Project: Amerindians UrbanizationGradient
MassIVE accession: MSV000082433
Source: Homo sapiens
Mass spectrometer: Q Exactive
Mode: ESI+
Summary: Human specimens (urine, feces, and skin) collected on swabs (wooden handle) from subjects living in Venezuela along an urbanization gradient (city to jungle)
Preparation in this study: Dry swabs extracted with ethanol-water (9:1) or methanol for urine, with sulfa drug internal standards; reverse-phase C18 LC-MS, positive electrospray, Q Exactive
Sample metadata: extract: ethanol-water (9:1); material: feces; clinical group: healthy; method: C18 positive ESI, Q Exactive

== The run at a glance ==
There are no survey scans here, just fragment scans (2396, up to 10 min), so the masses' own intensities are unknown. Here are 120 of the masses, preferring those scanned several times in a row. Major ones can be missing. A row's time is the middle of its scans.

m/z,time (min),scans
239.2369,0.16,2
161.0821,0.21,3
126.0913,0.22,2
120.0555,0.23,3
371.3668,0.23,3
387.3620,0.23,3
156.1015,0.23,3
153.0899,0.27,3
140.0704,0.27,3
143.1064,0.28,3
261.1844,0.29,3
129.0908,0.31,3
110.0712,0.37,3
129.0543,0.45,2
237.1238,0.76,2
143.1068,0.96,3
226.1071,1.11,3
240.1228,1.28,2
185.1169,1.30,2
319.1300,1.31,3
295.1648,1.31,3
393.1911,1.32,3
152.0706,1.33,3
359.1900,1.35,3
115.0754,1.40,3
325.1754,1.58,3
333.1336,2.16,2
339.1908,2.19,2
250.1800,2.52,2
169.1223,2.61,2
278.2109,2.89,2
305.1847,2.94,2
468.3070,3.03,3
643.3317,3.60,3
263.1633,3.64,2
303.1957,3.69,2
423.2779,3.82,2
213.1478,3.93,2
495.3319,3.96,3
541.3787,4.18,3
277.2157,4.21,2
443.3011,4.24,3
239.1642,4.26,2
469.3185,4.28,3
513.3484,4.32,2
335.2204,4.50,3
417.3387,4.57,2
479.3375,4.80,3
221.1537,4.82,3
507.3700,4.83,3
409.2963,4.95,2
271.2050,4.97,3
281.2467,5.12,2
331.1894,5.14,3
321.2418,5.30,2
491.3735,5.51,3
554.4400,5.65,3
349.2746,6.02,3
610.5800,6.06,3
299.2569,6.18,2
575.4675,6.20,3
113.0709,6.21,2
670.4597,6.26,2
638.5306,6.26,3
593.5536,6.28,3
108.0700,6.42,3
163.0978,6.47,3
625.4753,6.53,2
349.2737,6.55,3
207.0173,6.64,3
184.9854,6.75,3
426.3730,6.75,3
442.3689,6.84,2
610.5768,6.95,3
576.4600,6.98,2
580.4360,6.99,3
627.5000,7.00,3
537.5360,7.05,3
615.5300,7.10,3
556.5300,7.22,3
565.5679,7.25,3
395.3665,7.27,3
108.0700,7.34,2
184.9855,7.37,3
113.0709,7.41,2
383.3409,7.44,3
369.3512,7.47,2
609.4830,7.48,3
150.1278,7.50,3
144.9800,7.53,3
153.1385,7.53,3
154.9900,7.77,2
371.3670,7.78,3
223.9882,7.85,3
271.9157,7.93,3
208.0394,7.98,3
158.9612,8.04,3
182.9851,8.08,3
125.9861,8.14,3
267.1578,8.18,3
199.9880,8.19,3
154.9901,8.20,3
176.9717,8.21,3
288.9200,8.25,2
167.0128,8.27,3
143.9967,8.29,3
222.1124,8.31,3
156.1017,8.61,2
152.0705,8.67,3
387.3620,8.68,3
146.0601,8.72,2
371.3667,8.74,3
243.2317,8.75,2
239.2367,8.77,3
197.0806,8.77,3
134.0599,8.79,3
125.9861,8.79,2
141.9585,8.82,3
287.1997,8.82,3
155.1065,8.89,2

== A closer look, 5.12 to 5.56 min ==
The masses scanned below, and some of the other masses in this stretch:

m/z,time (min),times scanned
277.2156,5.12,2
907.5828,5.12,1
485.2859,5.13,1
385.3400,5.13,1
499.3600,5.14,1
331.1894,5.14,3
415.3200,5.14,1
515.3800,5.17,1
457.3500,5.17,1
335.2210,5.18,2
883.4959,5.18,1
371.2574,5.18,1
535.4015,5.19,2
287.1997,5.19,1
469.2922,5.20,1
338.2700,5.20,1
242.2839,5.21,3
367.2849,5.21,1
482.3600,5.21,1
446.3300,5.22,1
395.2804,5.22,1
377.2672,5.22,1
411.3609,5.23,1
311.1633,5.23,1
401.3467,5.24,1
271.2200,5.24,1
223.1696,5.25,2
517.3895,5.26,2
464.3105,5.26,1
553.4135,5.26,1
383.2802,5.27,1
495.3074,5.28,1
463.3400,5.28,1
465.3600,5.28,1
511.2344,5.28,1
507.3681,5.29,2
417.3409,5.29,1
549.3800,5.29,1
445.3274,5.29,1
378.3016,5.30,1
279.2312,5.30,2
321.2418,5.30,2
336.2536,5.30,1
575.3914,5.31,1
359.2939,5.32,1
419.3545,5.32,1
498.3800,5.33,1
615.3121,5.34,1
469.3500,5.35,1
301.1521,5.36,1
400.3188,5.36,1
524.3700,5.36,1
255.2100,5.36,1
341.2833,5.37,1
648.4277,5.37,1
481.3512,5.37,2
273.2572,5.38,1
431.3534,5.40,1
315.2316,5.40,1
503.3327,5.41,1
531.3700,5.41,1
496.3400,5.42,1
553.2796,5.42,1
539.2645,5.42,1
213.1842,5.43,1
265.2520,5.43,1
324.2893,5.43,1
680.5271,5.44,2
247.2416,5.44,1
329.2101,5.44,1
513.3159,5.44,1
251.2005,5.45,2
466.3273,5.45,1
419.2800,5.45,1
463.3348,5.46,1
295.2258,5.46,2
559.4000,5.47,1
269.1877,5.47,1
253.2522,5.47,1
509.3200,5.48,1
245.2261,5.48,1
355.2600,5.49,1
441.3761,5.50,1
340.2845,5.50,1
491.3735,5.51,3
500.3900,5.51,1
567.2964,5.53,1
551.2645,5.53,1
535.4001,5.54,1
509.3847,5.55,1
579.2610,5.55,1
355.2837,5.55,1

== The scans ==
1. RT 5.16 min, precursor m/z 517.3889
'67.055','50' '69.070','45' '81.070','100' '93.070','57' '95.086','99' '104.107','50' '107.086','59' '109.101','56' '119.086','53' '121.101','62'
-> Ion C32H53O5+, likely [M+H]+ of C32H52O5; structure open.

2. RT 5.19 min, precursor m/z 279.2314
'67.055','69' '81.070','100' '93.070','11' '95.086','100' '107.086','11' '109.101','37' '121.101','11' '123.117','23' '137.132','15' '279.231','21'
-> Ion formula C18H31O2+; adduct and structure open. Class: Fatty Acyls.

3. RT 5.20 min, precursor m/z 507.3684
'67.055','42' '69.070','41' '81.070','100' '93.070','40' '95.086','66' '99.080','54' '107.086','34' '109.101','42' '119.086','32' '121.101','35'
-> Ion formula C30H51O6+; adduct and structure open.

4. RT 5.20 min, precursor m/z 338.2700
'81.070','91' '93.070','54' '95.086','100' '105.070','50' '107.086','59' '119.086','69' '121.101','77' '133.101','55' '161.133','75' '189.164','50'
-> Ion C20H36NO3+, likely [M+NH4]+ of C20H32O3; structure open.

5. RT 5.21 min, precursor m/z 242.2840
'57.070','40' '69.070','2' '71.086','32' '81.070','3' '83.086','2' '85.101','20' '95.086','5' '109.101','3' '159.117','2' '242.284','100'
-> Ion formula C16H36N+; adduct and structure open. Class: Organonitrogen compounds.

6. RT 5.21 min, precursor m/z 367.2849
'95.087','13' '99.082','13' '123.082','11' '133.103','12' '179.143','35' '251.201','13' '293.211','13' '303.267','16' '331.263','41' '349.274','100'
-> Ion C22H39O4+, likely [M+H]+ of C22H38O4; structure open.

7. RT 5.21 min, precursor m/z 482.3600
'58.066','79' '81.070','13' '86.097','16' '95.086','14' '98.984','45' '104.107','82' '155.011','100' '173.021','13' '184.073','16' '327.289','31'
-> Tentatively the lipid LPC O-16:0 (C24H52NO6P, [M+H]+). A better scan would help confirm this.

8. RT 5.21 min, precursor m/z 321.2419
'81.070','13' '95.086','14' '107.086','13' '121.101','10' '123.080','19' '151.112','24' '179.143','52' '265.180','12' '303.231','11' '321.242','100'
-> Ion formula C20H33O3+; adduct and structure open.

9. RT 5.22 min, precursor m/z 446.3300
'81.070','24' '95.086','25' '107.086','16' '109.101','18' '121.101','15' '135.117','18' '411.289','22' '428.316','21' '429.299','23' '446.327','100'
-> Best ion formula, uncertain: C27H44NO4+. A better scan would help confirm this.

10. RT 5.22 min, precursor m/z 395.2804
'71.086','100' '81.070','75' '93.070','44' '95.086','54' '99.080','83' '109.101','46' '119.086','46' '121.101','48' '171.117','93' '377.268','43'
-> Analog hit: MG 18:3 | [M+H]+ | delta +42.0106 | +C2H2O. Formula C23H38O5, [M+H]+. The link is tentative.

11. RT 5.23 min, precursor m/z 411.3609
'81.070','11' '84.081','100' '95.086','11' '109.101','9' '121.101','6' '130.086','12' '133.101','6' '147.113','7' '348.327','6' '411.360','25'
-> By mass alone: 133.101 C10H13+, 109.101 C8H13+, 95.086 C7H11+, 84.081 C5H10N+, 81.070 C6H9+. Possible markers: 84.081 (lysine or pipecolate immonium). Ranked ion formulas (unconfirmed): C24H47N2O3+, score 0.15. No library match.

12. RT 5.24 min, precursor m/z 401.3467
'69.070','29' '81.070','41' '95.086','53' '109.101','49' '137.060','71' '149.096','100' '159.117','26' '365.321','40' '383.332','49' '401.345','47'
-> By mass alone: 159.117 C12H15+, 109.101 C8H13+, 95.086 C7H11+, 81.070 C6H9+, 69.070 C5H9+. Ranked ion formulas (unconfirmed): C24H49O2S+, score 0.09. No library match.

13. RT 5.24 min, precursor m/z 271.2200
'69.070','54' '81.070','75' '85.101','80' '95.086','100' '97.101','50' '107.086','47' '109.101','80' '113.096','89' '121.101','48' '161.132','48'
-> By mass alone: 109.101 C8H13+, 95.086 C7H11+, 85.101 C6H13+, 81.070 C6H9+, 69.070 C5H9+. No confident formula. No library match.

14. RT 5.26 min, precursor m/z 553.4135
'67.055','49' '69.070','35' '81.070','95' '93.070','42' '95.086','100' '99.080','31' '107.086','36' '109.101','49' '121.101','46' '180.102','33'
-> Best ion formula, uncertain: C32H57O7+. Another ion of the same compound would help confirm this.

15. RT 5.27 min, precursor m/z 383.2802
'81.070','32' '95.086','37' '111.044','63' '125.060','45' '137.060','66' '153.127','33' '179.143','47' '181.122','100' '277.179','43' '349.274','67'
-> Ion C22H39O5+, likely [M+H]+ of C22H38O5; structure open.

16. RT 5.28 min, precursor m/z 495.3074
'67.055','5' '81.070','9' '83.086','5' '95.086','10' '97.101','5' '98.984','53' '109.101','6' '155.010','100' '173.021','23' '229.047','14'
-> Ion C24H48O8P+, likely [M+H]+ of C24H47O8P; structure open. Class: Glycerophospholipids.

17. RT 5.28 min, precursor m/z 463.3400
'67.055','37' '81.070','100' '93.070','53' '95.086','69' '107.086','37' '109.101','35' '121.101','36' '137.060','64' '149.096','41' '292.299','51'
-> Ion formula C28H47O5+; adduct and structure open.

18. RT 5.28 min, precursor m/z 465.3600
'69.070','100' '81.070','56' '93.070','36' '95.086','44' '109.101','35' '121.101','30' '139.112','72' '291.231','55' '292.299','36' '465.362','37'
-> Ion C28H49O5+, likely [M+H]+ of C28H48O5; structure open.

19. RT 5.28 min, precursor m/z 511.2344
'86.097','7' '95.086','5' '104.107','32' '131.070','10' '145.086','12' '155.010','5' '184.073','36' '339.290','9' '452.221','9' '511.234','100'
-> By mass alone: 104.107 C5H14NO+, 95.086 C7H11+, 86.097 C5H12N+. Possible markers: 104.107 (choline). No confident formula. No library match.

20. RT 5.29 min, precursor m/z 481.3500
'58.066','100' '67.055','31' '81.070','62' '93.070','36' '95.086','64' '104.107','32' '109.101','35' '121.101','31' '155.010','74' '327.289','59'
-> By mass alone: 109.101 C8H13+, 95.086 C7H11+, 93.070 C7H9+, 81.070 C6H9+, 58.066 C3H8N+. No confident formula. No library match.

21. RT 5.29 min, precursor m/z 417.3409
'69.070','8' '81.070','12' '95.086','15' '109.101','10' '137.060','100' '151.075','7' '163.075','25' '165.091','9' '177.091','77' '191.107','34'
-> Best ion formula, uncertain: C23H46NO5+. The selected precursor is its M+1 isotope peak.

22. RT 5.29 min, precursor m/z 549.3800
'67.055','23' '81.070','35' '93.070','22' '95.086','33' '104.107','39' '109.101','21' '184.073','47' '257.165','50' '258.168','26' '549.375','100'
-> By mass alone: 104.107 C5H14NO+, 95.086 C7H11+, 93.070 C7H9+, 81.070 C6H9+, 67.055 C5H7+. Possible markers: 104.107 (choline). Ranked ion formulas (unconfirmed): C33H49N4O3+, score 0.14. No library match.

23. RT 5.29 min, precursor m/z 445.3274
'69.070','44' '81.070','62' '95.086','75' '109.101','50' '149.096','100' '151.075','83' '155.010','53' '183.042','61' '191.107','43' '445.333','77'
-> Ion formula C28H45O4+; adduct and structure open.

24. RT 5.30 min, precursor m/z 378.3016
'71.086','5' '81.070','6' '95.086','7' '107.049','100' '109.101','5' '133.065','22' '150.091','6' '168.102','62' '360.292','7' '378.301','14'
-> Ion formula C23H40NO3+; adduct and structure open. Class: Benzene and substituted derivatives.

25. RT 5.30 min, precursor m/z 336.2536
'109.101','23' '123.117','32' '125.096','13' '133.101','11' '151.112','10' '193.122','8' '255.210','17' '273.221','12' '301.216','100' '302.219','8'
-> Ion C20H34NO3+, likely [M+NH4]+ of C20H30O3; structure open.

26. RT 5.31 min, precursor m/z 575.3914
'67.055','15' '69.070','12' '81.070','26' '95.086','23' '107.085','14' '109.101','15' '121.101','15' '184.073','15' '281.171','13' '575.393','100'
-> By mass alone: 109.101 C8H13+, 107.085 C8H11+, 95.086 C7H11+, 81.070 C6H9+, 67.055 C5H7+. No confident formula. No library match.

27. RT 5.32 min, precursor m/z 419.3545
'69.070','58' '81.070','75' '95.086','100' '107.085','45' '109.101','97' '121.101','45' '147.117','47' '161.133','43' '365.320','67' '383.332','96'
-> Ion formula C27H47O3+; adduct and structure open. Class: Steroids and steroid derivatives.

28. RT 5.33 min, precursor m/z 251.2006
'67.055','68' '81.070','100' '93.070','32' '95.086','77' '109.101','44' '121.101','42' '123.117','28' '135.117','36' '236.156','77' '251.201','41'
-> Ion formula C16H27O2+; adduct and structure open. Class: Fatty Acyls.

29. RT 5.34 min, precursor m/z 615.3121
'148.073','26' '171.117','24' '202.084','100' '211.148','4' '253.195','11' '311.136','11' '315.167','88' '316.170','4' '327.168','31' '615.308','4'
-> Ion C33H44N4NaO6+, likely [M+Na]+ of C33H44N4O6; structure open. Class: Tetrapyrroles and derivatives.
Chance of each structure for C33H44N4O6 [M+Na]+:
- C=CC1=C(C)C(Cc2[nH]c(CC3=C(CCC(=O)O)C(C)C(=CC4NC(=O)C(C)C4CC)N3)c(CCC(=O)O)c2C)NC1=O (0.14)
- other (0.86)

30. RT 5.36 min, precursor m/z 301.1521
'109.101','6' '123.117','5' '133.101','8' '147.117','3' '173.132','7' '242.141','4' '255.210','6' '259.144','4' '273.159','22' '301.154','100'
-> Best ion formula, uncertain: C17H21N2O3+. This spectrum alone may not be enough to confirm it.
Chance of each structure for C17H20N2O3 [M+H]+:
- C=CC1=C(C)C(=O)NC1=Cc1[nH]c(C)c(CCC(=O)O)c1C (0.10)
- other (0.90)

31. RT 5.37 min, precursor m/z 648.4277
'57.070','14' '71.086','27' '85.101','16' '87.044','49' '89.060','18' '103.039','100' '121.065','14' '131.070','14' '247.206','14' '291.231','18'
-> Ion formula C33H62NO11+; adduct and structure open.

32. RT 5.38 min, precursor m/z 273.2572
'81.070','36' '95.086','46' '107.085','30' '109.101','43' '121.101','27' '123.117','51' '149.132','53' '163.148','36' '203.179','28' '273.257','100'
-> Ion formula C20H33+; adduct and structure open.

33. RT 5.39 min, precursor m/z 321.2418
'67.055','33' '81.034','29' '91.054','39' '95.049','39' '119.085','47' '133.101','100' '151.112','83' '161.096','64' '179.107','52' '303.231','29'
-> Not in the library, but it fragments like FA 18:3;O offset by +26.0157 = +C2H2. Ion C20H33O3+, neutral C20H32O3. The formula is firmer than the structure.

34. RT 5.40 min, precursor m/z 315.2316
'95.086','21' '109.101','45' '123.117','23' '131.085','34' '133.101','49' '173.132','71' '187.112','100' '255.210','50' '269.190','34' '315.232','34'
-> Neutral losses: C2H6O to 269.190, C2H4O2 to 255.210. [M+H]+ of C21H30O2; a weak lead is Methyl dehydroabietate, COC(=O)C1(C)CCCC2(C)c3ccc(C(C)C)cc3CCC12 or something close to it. Class: Prenol lipids.
Chance of each structure for C21H30O2 [M+H]+:
- Methyl dehydroabietate, COC(=O)C1(C)CCCC2(C)c3ccc(C(C)C)cc3CCC12 (0.41)
- Cc1cc2c(cc1C(C)C)CCC1C(C)(C(=O)O)CCCC21C (0.03)
- other (0.56)

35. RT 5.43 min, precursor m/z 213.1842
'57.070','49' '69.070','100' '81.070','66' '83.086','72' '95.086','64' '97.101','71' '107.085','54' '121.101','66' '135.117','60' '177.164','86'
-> Ion formula C13H25O2+; adduct and structure open.
Chance of each structure:
- 13-Hydroxytridecanoic acid, O=C(O)CCCCCCCCCCCCO as [M+H-H2O]+ (0.04)
- delta-Tridecalactone, CCCCCCCCC1CCCC(=O)O1 as [M+H]+ (0.04)
- 8-hydroxytridecanoic acid, CCCCCC(O)CCCCCCC(=O)O as [M+H-H2O]+ (0.03)
- other (0.89)

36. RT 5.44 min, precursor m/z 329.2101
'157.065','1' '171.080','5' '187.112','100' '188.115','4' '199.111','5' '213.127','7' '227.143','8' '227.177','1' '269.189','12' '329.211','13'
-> Ion C21H29O3+, likely [M+H]+ of C21H28O3; structure open. Class: Prenol lipids.
Chance of each structure for C21H28O3 [M+H]+:
- methyl 7-oxodehydroabietate, COC(=O)C1(C)CCCC2(C)c3ccc(C(C)C)cc3C(=O)CC12 (0.49)
- COC(=O)C1(C)CCCC2(C)c3cc(O)c(C(C)C)cc3C=CC12 (0.14)
- C=C(C)c1cc(O)cc2c1CCC1C(C)(C(=O)OC)CCCC21C (0.06)
- other (0.31)

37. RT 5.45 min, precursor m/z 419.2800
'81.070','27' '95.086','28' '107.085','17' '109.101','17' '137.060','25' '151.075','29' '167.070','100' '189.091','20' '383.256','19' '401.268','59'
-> Ion formula C25H39O5+; adduct and structure open.

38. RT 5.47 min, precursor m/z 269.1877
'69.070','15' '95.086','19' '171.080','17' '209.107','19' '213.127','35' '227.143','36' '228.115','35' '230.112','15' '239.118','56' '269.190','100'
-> Best ion formula, uncertain: C19H25O+. A better scan would help confirm this.

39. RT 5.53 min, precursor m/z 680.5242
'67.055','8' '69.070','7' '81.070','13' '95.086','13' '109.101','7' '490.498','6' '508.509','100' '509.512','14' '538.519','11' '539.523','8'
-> By mass alone: 109.101 C8H13+, 95.086 C7H11+, 81.070 C6H9+, 69.070 C5H9+, 67.055 C5H7+. Ranked ion formulas (unconfirmed): C43H70NO5+, score 0.36. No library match.

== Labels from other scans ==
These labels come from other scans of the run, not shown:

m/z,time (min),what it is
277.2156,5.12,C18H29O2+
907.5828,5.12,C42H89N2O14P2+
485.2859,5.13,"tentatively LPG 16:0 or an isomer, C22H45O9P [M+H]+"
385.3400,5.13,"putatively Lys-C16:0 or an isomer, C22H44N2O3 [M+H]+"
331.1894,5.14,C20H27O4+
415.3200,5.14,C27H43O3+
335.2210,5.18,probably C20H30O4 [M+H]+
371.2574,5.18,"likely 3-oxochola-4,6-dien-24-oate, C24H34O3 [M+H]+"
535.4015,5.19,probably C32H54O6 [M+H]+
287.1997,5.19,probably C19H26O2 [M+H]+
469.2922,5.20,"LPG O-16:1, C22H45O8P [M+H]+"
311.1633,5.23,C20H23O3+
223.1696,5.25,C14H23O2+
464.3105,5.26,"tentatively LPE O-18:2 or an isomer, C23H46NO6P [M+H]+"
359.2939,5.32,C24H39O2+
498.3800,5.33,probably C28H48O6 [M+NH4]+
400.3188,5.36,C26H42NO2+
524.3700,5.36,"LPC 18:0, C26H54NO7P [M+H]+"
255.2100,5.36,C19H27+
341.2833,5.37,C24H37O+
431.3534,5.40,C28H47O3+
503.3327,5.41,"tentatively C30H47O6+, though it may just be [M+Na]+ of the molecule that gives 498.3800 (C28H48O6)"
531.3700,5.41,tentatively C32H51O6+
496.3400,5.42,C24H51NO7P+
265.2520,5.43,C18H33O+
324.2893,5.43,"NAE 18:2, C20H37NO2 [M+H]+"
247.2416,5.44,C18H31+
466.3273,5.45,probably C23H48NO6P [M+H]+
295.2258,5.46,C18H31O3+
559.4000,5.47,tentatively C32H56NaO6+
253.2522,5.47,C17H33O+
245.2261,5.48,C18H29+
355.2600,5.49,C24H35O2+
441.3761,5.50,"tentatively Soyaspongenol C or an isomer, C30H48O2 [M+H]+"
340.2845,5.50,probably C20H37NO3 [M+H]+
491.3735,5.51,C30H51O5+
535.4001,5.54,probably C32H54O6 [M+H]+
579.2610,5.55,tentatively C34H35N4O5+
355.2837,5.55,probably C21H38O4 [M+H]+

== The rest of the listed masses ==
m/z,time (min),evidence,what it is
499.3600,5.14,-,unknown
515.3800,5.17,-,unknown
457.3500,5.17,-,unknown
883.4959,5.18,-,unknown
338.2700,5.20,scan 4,probably C20H32O3 [M+NH4]+
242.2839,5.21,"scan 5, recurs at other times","C16H36N+ (perhaps background, or a peak's tail)"
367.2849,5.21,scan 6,probably C22H38O4 [M+H]+
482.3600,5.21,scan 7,"tentatively LPC O-16:0, C24H52NO6P [M+H]+"
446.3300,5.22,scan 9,tentatively C27H44NO4+
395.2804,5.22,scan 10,probably C23H38O5 [M+H]+
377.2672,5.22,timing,probably [M+H-H2O]+ of the molecule that gives 395.2804 (C23H38O5)
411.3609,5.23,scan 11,unknown
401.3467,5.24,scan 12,unknown
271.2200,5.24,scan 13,unknown
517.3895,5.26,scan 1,probably C32H52O5 [M+H]+
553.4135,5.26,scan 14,tentatively C32H57O7+
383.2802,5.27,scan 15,probably C22H38O5 [M+H]+
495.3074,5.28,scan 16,probably C24H47O8P [M+H]+
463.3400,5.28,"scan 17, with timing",probably [M+H-H2O]+ of the molecule that gives 498.3800 (C28H48O6)
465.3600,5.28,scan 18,probably C28H48O5 [M+H]+
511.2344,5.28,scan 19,unknown
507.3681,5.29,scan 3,C30H51O6+
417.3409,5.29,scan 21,perhaps an isotope peak of C23H46NO5+
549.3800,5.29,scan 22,unknown
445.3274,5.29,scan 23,C28H45O4+
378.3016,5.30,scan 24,C23H40NO3+
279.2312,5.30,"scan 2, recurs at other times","C18H31O2+ (perhaps background, or a peak's tail)"
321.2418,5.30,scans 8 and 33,C20H33O3+
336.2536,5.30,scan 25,probably C20H30O3 [M+NH4]+
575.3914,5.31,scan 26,unknown
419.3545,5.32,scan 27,C27H47O3+
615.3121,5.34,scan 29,probably C33H44N4O6 [M+Na]+
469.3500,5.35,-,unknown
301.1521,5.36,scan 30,tentatively C17H21N2O3+
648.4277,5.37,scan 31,C33H62NO11+
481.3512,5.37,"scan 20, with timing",probably [M+H]+ of the molecule that gives 498.3800 (C28H48O6)
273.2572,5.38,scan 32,C20H33+
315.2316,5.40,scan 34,"tentatively Methyl dehydroabietate or an isomer, C21H30O2 [M+H]+"
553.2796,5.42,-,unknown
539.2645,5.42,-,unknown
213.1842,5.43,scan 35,C13H25O2+
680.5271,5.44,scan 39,unknown
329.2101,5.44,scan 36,probably C21H28O3 [M+H]+
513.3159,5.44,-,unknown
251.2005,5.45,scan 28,C16H27O2+
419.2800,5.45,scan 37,C25H39O5+
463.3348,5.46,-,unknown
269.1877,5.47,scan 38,tentatively C19H25O+
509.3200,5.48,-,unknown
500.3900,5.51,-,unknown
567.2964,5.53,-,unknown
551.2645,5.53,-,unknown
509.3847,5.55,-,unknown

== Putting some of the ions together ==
- At 5.22 min, 2 masses probably come from one molecule, C23H38O5: 395.2804 [M+H]+ and 377.2672 [M+H-H2O]+.
- At 5.33 min, 3 masses probably come from one molecule, C28H48O6: 498.3800 [M+NH4]+, 481.3512 [M+H]+ and 463.3400 [M+H-H2O]+.